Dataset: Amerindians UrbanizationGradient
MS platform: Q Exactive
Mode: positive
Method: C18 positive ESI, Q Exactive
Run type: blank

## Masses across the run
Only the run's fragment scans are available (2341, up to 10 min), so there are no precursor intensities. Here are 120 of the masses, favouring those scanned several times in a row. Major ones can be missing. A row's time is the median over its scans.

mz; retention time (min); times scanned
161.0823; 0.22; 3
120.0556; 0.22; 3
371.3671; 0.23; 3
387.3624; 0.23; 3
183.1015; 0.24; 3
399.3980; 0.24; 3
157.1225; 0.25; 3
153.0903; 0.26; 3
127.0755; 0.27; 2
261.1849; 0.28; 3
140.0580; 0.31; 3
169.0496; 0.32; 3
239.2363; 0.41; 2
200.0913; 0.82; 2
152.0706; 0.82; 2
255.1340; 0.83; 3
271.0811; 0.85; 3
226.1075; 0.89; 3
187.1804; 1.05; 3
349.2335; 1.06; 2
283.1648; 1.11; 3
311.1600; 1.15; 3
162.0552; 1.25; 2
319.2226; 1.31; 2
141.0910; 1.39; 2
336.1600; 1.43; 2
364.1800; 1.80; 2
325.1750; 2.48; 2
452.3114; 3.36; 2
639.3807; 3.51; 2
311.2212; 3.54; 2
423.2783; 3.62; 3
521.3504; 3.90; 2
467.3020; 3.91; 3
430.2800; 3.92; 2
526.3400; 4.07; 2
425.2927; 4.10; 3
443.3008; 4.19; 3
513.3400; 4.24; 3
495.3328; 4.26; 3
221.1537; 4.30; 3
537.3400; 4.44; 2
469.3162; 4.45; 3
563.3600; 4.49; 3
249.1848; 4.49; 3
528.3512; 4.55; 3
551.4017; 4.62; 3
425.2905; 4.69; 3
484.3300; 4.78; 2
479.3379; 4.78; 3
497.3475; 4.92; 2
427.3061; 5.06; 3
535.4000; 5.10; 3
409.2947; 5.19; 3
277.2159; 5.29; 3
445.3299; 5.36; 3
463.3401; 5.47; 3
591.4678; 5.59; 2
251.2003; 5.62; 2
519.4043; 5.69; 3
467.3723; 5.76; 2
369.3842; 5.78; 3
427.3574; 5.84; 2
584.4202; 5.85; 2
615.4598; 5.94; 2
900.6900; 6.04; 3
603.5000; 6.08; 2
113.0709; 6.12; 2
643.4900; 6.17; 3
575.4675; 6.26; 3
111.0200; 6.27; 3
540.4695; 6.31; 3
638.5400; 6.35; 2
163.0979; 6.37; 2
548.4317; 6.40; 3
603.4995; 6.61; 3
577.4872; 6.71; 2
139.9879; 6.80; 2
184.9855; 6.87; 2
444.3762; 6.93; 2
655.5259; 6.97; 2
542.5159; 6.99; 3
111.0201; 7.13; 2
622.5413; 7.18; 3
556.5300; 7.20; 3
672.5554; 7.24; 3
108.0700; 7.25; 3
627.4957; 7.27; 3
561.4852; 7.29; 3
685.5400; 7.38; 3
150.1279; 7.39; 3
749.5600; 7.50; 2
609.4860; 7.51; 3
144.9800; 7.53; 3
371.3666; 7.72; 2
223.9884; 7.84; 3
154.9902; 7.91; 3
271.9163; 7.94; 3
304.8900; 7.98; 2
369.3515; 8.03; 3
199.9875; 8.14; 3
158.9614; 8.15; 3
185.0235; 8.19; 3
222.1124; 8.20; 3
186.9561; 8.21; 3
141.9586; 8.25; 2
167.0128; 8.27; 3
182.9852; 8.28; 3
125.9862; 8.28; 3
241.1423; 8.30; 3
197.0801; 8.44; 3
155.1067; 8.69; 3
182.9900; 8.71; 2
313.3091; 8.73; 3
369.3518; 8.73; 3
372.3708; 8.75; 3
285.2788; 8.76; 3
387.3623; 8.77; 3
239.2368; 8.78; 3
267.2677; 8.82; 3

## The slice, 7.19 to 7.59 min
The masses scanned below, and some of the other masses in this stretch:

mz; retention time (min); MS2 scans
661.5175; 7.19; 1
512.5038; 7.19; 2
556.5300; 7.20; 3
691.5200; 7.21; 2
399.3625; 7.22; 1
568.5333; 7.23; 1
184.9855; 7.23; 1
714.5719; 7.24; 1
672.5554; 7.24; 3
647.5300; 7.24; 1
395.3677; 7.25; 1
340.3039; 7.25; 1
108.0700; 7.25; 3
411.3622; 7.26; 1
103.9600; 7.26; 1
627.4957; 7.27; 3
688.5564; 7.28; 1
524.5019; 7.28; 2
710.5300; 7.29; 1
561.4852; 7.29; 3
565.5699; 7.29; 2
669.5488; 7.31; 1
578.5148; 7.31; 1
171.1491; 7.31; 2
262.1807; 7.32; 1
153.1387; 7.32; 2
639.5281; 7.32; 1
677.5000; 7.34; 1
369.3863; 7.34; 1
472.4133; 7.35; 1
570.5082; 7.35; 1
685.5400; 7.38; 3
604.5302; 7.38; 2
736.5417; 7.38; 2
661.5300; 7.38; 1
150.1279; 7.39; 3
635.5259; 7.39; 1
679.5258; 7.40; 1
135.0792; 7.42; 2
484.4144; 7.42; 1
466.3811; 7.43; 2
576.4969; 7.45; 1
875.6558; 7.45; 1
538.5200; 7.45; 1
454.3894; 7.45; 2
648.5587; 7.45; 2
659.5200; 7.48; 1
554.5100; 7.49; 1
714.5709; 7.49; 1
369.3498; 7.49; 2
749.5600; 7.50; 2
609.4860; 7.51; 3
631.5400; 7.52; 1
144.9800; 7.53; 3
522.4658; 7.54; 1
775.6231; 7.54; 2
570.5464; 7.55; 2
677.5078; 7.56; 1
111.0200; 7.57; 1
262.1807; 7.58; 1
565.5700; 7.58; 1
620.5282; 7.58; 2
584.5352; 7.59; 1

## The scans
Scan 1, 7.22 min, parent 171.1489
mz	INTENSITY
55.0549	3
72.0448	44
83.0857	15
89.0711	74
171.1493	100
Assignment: C9H19N2O+; most likely C9H18N2O as [M+H]+. No structure assigned. (p = 0.90).
Possible structures for C9H18N2O [M+H]+ (probability): 0.28 3-Cyclohexyl-1,1-dimethylurea, CN(C)C(=O)NC1CCCCC1; 0.72 something else
Fragment ions: 55.0549 = C4H7+; 72.0448 = C3H6NO+ (C6H13N lost); 83.0857 = C6H11+ (C3H8N2O lost); 89.0711 = C3H9N2O+ (C6H10 lost); 171.1493 = C9H19N2O+ precursor

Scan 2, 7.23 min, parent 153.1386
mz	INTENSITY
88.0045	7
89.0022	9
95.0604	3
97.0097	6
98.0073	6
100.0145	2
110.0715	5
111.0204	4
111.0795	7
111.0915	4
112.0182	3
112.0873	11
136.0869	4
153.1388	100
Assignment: Composition C9H17N2+; not identified further. Another ion of the same compound would help confirm this.

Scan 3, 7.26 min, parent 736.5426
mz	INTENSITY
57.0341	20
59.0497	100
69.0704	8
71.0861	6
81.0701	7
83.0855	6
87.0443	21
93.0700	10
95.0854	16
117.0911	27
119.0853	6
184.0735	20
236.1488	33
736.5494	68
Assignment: Fragments with one fitting formula: 119.0853 C9H11+, 95.0854 C7H11+, 93.0700 C7H9+, 87.0443 C4H7O2+, 83.0855 C6H11+, 81.0701 C6H9+, 71.0861 C5H11+, 69.0704 C5H9+, 59.0497 C3H7O+, 57.0341 C3H5O+.

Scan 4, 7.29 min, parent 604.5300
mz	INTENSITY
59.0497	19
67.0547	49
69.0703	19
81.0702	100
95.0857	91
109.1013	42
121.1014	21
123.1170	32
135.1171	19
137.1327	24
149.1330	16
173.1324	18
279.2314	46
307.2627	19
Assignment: C38H70NO4+; most likely C38H66O4 as [M+NH4]+. No structure assigned. (p = 0.94). Likely class: Fatty Acyls.
Possible structures for C38H66O4 [M+NH4]+ (probability): 0.05 CCC=CCC=CCC=CCCCCCCCC(=O)OC(C=CCCCCCCCC)CCCCCCCCC(=O)O; 0.04 CCCCCCC=CCC=CCCCCCCCC(=O)OC(C=CCC=CCCCCCC)CCCCCCC(=O)O; 0.04 CCCCCC=CCC=CCCCCCCCC(=O)OCCOC(=O)CCCCCCCC=CCC=CCCCCC; 0.04 CCCCCC(C=CC=CCCCCCCCC(=O)OC)C(C=CC=CCCCCCCCC(=O)OC)CCCCC (in silico); 0.83 something else
Fragment ions: 59.0497 = C3H7O+; 67.0547 = C5H7+; 69.0703 = C5H9+; 81.0702 = C6H9+; 95.0857 = C7H11+; 109.1013 = C8H13+; 123.1170 = C9H15+; 137.1327 = C10H17+; 149.1330 = C11H17+; 173.1324 = C13H17+; 279.2314 = C18H31O2+; 307.2627 = C20H35O2+

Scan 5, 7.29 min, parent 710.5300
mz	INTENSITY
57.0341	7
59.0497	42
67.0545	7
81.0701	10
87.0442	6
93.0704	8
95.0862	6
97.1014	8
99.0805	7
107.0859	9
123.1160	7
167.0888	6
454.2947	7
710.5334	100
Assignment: Fragments with one fitting formula: 107.0859 C8H11+, 97.1014 C7H13+, 95.0862 C7H11+, 93.0704 C7H9+, 87.0442 C4H7O2+, 81.0701 C6H9+, 67.0545 C5H7+, 59.0497 C3H7O+, 57.0341 C3H5O+. Tentative formulas, best first: C39H72N3O8+, score 0.12.

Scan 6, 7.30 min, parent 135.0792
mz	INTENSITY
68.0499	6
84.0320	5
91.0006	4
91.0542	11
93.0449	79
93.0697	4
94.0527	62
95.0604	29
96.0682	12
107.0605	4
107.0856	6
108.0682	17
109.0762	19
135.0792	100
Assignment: Precursor loses HCN to 108.0682. Fragments with one fitting formula: 107.0856 C8H11+, 107.0605 C6H7N2+, 95.0604 C5H7N2+, 93.0449 C5H5N2+, 91.0542 C7H7+, 68.0499 C4H6N+.

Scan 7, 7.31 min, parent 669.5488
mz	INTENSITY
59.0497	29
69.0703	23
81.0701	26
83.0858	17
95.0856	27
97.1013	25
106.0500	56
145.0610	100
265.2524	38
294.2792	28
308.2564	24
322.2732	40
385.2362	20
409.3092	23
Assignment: Fragments with one fitting formula: 106.0500 C3H8NO3+, 97.1013 C7H13+, 95.0856 C7H11+, 83.0858 C6H11+, 81.0701 C6H9+, 69.0703 C5H9+, 59.0497 C3H7O+.

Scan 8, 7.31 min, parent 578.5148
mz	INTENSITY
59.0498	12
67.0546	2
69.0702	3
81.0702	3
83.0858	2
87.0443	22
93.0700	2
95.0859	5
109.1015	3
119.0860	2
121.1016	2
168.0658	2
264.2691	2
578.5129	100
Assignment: A weak lead: Cer 34:0;O3, C34H69NO4, [M+Na]+. Another ion of the same compound would help confirm this. (p = 0.56).
Fragment ions: 59.0498 = C3H7O+; 67.0546 = C5H7+; 69.0702 = C5H9+; 81.0702 = C6H9+; 83.0858 = C6H11+; 87.0443 = C4H7O2+; 93.0700 = C7H9+; 95.0859 = C7H11+; 109.1015 = C8H13+; 119.0860 = C9H11+; 264.2691 = C18H34N+; 578.5129 = C34H69NNaO4+ precursor

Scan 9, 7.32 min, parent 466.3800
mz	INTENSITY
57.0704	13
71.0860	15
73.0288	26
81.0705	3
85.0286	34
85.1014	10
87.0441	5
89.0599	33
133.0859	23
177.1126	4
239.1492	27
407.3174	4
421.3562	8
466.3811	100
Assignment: Fragments with one fitting formula: 89.0599 C4H9O2+, 87.0441 C4H7O2+, 85.1014 C6H13+, 85.0286 C4H5O2+, 81.0705 C6H9+, 73.0288 C3H5O2+, 71.0860 C5H11+, 57.0704 C4H9+. Often a marker: 89.0599 (polyethylene glycol unit); isomers are possible.

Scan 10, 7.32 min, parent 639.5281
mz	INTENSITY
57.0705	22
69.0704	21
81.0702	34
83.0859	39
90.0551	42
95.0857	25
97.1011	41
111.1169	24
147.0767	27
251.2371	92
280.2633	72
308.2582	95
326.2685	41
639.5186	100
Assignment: Fragments with one fitting formula: 111.1169 C8H15+, 97.1011 C7H13+, 95.0857 C7H11+, 90.0551 C3H8NO2+, 83.0859 C6H11+, 81.0702 C6H9+, 69.0704 C5H9+, 57.0705 C4H9+.

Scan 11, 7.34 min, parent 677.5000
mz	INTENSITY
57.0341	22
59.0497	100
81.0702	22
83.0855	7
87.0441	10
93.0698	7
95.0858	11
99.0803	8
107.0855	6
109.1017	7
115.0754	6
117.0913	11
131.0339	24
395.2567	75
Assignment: Fragments with one fitting formula: 109.1017 C8H13+, 107.0855 C8H11+, 95.0858 C7H11+, 93.0698 C7H9+, 87.0441 C4H7O2+, 83.0855 C6H11+, 81.0702 C6H9+, 59.0497 C3H7O+, 57.0341 C3H5O+.

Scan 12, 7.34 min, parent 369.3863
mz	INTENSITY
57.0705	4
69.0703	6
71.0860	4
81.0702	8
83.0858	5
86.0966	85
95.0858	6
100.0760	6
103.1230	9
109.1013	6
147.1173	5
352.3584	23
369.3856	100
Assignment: C23H49N2O+; most likely C23H48N2O as [M+H]+. No structure assigned. (p = 0.98). Likely class: Fatty Acyls.
Possible structures for C23H48N2O [M+H]+ (probability): 0.12 N-(5-aminopentyl)octadecanamide, CCCCCCCCCCCCCCCCCC(=O)NCCCCCN (in silico); 0.88 something else
Fragment ions: 57.0705 = C4H9+; 69.0703 = C5H9+; 71.0860 = C5H11+; 81.0702 = C6H9+; 83.0858 = C6H11+; 86.0966 = C5H12N+; 95.0858 = C7H11+; 100.0760 = C5H10NO+; 103.1230 = C5H15N2+; 109.1013 = C8H13+; 352.3584 = C23H46NO+ (NH3 lost); 369.3856 = C23H49N2O+ precursor

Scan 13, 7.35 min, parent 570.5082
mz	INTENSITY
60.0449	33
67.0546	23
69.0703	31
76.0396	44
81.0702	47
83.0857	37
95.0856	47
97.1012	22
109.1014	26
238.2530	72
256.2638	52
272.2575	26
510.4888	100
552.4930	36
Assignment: C34H68NO5+; most likely C34H67NO5 as [M+H]+. No structure assigned. (p = 0.99).
Fragment ions: 60.0449 = C2H6NO+; 67.0546 = C5H7+; 69.0703 = C5H9+; 76.0396 = C2H6NO2+; 81.0702 = C6H9+; 83.0857 = C6H11+; 95.0856 = C7H11+; 97.1012 = C7H13+; 109.1014 = C8H13+; 238.2530 = C16H32N+; 256.2638 = C16H34NO+; 272.2575 = C16H34NO2+; 510.4888 = C32H64NO3+ (C2H4O2 lost)

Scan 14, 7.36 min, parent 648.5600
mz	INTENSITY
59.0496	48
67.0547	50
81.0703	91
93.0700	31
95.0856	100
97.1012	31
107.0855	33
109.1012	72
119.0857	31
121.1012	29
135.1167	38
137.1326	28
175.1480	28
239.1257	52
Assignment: Ion formula probably C40H74NO5+. (p = 0.74).
Fragment ions: 59.0496 = C3H7O+; 67.0547 = C5H7+; 81.0703 = C6H9+; 93.0700 = C7H9+; 95.0856 = C7H11+; 97.1012 = C7H13+; 107.0855 = C8H11+; 109.1012 = C8H13+; 119.0857 = C9H11+; 137.1326 = C10H17+; 175.1480 = C13H19+

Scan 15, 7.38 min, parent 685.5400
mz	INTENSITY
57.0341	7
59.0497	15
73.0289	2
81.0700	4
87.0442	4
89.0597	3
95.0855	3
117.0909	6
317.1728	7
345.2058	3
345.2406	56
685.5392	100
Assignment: Fragments with one fitting formula: 95.0855 C7H11+, 89.0597 C4H9O2+, 87.0442 C4H7O2+, 81.0700 C6H9+, 59.0497 C3H7O+, 57.0341 C3H5O+.

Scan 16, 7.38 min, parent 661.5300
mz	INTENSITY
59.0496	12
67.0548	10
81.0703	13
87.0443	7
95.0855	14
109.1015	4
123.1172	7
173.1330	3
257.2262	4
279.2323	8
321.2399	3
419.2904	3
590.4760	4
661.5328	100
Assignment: Fragments with one fitting formula: 173.1330 C13H17+, 123.1172 C9H15+, 109.1015 C8H13+, 95.0855 C7H11+, 87.0443 C4H7O2+, 81.0703 C6H9+, 67.0548 C5H7+, 59.0496 C3H7O+. Tentative formulas, best first: C36H74N2O6P+, score 0.10.

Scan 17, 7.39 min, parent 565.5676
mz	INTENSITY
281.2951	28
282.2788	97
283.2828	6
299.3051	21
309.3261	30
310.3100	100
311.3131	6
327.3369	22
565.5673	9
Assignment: [M+H]+ of C36H72N2O2; probably N-[2-(hexadecanoylamino)ethyl]octadecanamide, CCCCCCCCCCCCCCCCCC(=O)NCCNC(=O)CCCCCCCCCCCCCCC or a near isomer. (p = 0.73). Likely class: Fatty Acyls.
Fragment ions: 281.2951 = C18H37N2+; 282.2788 = C18H36NO+; 299.3051 = C18H39N2O+; 309.3261 = C20H41N2+; 310.3100 = C20H40NO+; 327.3369 = C20H43N2O+; 565.5673 = C36H73N2O2+ precursor

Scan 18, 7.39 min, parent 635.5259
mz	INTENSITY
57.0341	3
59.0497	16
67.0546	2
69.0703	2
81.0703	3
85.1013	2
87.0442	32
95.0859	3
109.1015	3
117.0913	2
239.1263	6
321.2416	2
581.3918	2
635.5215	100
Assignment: Tentative formulas, best first: C39H71O6+, score 0.55. If right, neutral C39H70O6, [M+H]+. Assuming C39H71O6+: assigned product ions: 321.2416 C20H33O3+, 117.0913 C6H13O2+, 109.1015 C8H13+, 95.0859 C7H11+, 87.0442 C4H7O2+, 85.1013 C6H13+, 81.0703 C6H9+, 69.0703 C5H9+, 67.0546 C5H7+, 59.0497 C3H7O+, 57.0341 C3H5O+.

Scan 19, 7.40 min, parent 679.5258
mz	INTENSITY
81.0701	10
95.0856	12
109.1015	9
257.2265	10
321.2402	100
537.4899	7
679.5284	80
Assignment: Ion formula probably C42H72NaO5+. Another ion of the same compound would help confirm this. (p = 0.62).
Fragment ions: 81.0701 = C6H9+; 95.0856 = C7H11+; 109.1015 = C8H13+; 257.2265 = C19H29+; 321.2402 = C18H34NaO3+; 537.4899 = C34H65O4+; 679.5284 = C42H72NaO5+ precursor

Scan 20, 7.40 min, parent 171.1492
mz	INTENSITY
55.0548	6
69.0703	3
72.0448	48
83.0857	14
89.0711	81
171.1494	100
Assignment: C9H19N2O+; most likely C9H18N2O as [M+H]+. No structure assigned. (p = 0.90).
Possible structures for C9H18N2O [M+H]+ (probability): 0.28 3-Cyclohexyl-1,1-dimethylurea, CN(C)C(=O)NC1CCCCC1; 0.72 something else
Fragment ions: 55.0548 = C4H7+; 69.0703 = C5H9+; 72.0448 = C3H6NO+ (C6H13N lost); 83.0857 = C6H11+ (C3H8N2O lost); 89.0711 = C3H9N2O+ (C6H10 lost); 171.1494 = C9H19N2O+ precursor

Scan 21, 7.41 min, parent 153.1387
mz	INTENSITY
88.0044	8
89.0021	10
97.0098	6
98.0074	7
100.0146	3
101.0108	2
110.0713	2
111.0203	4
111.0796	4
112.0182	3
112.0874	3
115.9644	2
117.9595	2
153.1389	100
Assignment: Composition C9H17N2+; not identified further. This scan alone may not settle the call.

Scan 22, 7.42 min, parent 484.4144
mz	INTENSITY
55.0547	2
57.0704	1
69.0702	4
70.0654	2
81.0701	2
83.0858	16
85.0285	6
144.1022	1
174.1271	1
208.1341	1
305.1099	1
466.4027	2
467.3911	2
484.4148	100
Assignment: Composition C32H54NO2+; not identified further. (p = 0.93).
Fragment ions: 55.0547 = C4H7+; 57.0704 = C4H9+; 69.0702 = C5H9+; 70.0654 = C4H8N+; 81.0701 = C6H9+; 83.0858 = C6H11+; 85.0285 = C4H5O2+; 144.1022 = C7H14NO2+; 174.1271 = C12H16N+; 208.1341 = C12H18NO2+; 466.4027 = C32H52NO+ (H2O lost); 467.3911 = C32H51O2+ (NH3 lost); 484.4148 = C32H54NO2+ precursor

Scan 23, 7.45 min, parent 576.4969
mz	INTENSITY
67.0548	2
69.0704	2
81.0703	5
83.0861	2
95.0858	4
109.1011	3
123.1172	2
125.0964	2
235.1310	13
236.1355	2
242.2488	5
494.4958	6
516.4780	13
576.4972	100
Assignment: C34H67NNaO4+; most likely C34H67NO4 as [M+Na]+. No structure assigned. (p = 0.83).
Fragment ions: 67.0548 = C5H7+; 69.0704 = C5H9+; 81.0703 = C6H9+; 83.0861 = C6H11+; 95.0858 = C7H11+; 109.1011 = C8H13+; 123.1172 = C9H15+; 125.0964 = C8H13O+; 235.1310 = C12H20NaO3+; 242.2488 = C15H32NO+; 494.4958 = C32H64NO2+ (C2H3NaO2 lost); 576.4972 = C34H67NNaO4+ precursor

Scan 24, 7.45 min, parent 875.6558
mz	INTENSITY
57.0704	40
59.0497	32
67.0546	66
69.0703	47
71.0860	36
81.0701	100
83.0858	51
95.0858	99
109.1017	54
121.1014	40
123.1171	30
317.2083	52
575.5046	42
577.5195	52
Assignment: Fragments with one fitting formula: 123.1171 C9H15+, 109.1017 C8H13+, 95.0858 C7H11+, 83.0858 C6H11+, 81.0701 C6H9+, 71.0860 C5H11+, 69.0703 C5H9+, 67.0546 C5H7+, 59.0497 C3H7O+, 57.0704 C4H9+.

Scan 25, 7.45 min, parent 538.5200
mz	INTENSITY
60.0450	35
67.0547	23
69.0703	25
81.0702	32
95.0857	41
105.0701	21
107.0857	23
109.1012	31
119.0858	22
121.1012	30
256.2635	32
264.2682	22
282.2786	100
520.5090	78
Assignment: Lipid Cer 34:1;O2 (C34H67NO3, [M+H]+); chains and positions are not fixed. (p = 0.90).
Fragment ions: 60.0450 = C2H6NO+; 67.0547 = C5H7+; 69.0703 = C5H9+; 81.0702 = C6H9+; 95.0857 = C7H11+; 105.0701 = C8H9+; 107.0857 = C8H11+; 109.1012 = C8H13+; 119.0858 = C9H11+; 256.2635 = C16H34NO+; 264.2682 = C18H34N+; 282.2786 = C18H36NO+; 520.5090 = C34H66NO2+ (H2O lost)

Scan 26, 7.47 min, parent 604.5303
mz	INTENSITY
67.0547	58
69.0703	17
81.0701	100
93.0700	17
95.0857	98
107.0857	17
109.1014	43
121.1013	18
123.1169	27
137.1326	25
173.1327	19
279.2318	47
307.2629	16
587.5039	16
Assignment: C38H70NO4+; most likely C38H66O4 as [M+NH4]+. No structure assigned. (p = 0.97).
Fragment ions: 67.0547 = C5H7+; 69.0703 = C5H9+; 81.0701 = C6H9+; 93.0700 = C7H9+; 95.0857 = C7H11+; 107.0857 = C8H11+; 109.1014 = C8H13+; 123.1169 = C9H15+; 137.1326 = C10H17+; 173.1327 = C13H17+; 279.2318 = C18H31O2+; 307.2629 = C20H35O2+; 587.5039 = C38H67O4+ (NH3 lost)

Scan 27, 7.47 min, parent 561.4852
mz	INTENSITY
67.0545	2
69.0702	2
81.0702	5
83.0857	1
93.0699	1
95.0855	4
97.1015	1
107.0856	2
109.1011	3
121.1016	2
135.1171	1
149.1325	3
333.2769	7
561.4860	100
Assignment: Composition C36H65O4+; not identified further. (p = 1.00).
Possible structures for C36H66O5 [M+H-H2O]+ (probability): 0.04 CCCCCCC(O)CC=CCCCCCCCC(=O)OC(=O)CCCCCCCC=CCC(O)CCCCCC; 0.04 CCCCCC=CCC(CCCCCCCCC(=O)O)OC(CC=CCCCCC)CCCCCCCCC(=O)O; 0.04 CCCCCCC(CC=CCCCCCCCC(=O)O)OC(CC=CCCCCCCCC(=O)O)CCCCCC; 0.03 CCCCCCC(O)CC=CCCCCCCCC(=O)OC(CC=CCCCCCCCC(=O)O)CCCCCC; 0.85 something else
Fragment ions: 67.0545 = C5H7+; 69.0702 = C5H9+; 81.0702 = C6H9+; 83.0857 = C6H11+; 93.0699 = C7H9+; 95.0855 = C7H11+; 97.1015 = C7H13+; 107.0856 = C8H11+; 109.1011 = C8H13+; 149.1325 = C11H17+; 561.4860 = C36H65O4+ precursor

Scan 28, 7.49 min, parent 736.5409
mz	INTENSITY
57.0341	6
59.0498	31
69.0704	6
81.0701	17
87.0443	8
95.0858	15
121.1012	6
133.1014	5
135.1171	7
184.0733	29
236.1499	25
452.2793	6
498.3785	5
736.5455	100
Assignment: Fragments with one fitting formula: 95.0858 C7H11+, 87.0443 C4H7O2+, 81.0701 C6H9+, 69.0704 C5H9+, 59.0498 C3H7O+, 57.0341 C3H5O+.

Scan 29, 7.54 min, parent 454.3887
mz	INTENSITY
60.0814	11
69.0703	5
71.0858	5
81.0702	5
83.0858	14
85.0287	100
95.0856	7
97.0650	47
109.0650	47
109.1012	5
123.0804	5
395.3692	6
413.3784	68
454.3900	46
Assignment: Ion formula probably C27H52NO4+. (p = 0.53).
Fragment ions: 60.0814 = C3H10N+; 69.0703 = C5H9+; 71.0858 = C5H11+; 81.0702 = C6H9+; 83.0858 = C6H11+; 85.0287 = C4H5O2+; 95.0856 = C7H11+; 97.0650 = C6H9O+; 109.0650 = C7H9O+; 109.1012 = C8H13+; 123.0804 = C8H11O+; 454.3900 = C27H52NO4+ precursor

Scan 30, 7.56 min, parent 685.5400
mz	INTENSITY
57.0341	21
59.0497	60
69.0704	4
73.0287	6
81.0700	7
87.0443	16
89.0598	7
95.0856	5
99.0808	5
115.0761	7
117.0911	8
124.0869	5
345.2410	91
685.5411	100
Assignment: Tentative formulas, best first: C43H73O6+, score 0.51. If right, neutral C43H72O6, [M+H]+. Assuming C43H73O6+: assigned ions: 345.2410 C22H33O3+, 117.0911 C6H13O2+, 115.0761 C6H11O2+, 99.0808 C6H11O+, 95.0856 C7H11+, 87.0443 C4H7O2+, 81.0700 C6H9+, 73.0287 C3H5O2+, 69.0704 C5H9+, 59.0497 C3H7O+, 57.0341 C3H5O+.

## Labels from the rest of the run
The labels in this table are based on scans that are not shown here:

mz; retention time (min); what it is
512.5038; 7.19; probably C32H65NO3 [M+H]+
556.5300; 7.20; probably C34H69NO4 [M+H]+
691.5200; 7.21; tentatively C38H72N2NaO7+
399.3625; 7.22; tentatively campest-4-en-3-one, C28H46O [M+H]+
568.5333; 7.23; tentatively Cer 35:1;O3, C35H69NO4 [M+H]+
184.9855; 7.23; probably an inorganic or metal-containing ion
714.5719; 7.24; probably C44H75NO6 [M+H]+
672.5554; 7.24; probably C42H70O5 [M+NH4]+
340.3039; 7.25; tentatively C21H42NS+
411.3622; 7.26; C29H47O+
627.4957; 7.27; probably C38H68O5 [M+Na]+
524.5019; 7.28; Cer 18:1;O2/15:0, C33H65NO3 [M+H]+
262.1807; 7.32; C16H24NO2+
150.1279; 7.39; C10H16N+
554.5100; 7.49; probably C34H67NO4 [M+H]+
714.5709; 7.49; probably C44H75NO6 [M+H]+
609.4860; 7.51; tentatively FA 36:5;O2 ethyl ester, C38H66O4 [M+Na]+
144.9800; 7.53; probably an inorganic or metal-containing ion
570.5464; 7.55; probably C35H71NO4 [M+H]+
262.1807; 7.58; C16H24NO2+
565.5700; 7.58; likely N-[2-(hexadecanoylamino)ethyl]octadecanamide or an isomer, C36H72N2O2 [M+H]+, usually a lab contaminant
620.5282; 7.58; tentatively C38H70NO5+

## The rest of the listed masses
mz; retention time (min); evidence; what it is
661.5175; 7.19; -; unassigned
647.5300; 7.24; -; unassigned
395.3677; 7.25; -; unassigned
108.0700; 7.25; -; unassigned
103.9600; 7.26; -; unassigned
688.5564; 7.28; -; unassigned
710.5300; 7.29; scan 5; unassigned
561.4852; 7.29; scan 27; C36H65O4+
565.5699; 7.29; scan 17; likely N-[2-(hexadecanoylamino)ethyl]octadecanamide or an isomer, C36H72N2O2 [M+H]+, usually a lab contaminant
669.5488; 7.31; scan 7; unassigned
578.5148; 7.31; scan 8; tentatively Cer 34:0;O3, C34H69NO4 [M+Na]+
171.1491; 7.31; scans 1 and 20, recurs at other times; probably C9H18N2O [M+H]+ (perhaps background, or a peak's tail)
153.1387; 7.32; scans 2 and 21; probably C9H17N2+
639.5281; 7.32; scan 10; unassigned
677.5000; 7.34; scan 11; unassigned
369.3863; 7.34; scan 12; probably C23H48N2O [M+H]+
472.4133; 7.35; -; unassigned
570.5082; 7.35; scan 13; probably C34H67NO5 [M+H]+
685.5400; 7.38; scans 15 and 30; unassigned
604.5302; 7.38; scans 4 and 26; probably C38H66O4 [M+NH4]+
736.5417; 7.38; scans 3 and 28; unassigned
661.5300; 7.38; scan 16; unassigned
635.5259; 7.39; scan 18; unassigned
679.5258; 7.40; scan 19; tentatively C42H72NaO5+
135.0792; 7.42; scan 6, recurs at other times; unassigned (perhaps background, or a peak's tail)
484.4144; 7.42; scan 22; C32H54NO2+
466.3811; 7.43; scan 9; unassigned
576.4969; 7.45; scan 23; probably C34H67NO4 [M+Na]+
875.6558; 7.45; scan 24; unassigned
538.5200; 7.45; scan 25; Cer 34:1;O2, C34H67NO3 [M+H]+
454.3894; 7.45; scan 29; tentatively C27H52NO4+
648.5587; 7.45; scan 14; tentatively C40H74NO5+
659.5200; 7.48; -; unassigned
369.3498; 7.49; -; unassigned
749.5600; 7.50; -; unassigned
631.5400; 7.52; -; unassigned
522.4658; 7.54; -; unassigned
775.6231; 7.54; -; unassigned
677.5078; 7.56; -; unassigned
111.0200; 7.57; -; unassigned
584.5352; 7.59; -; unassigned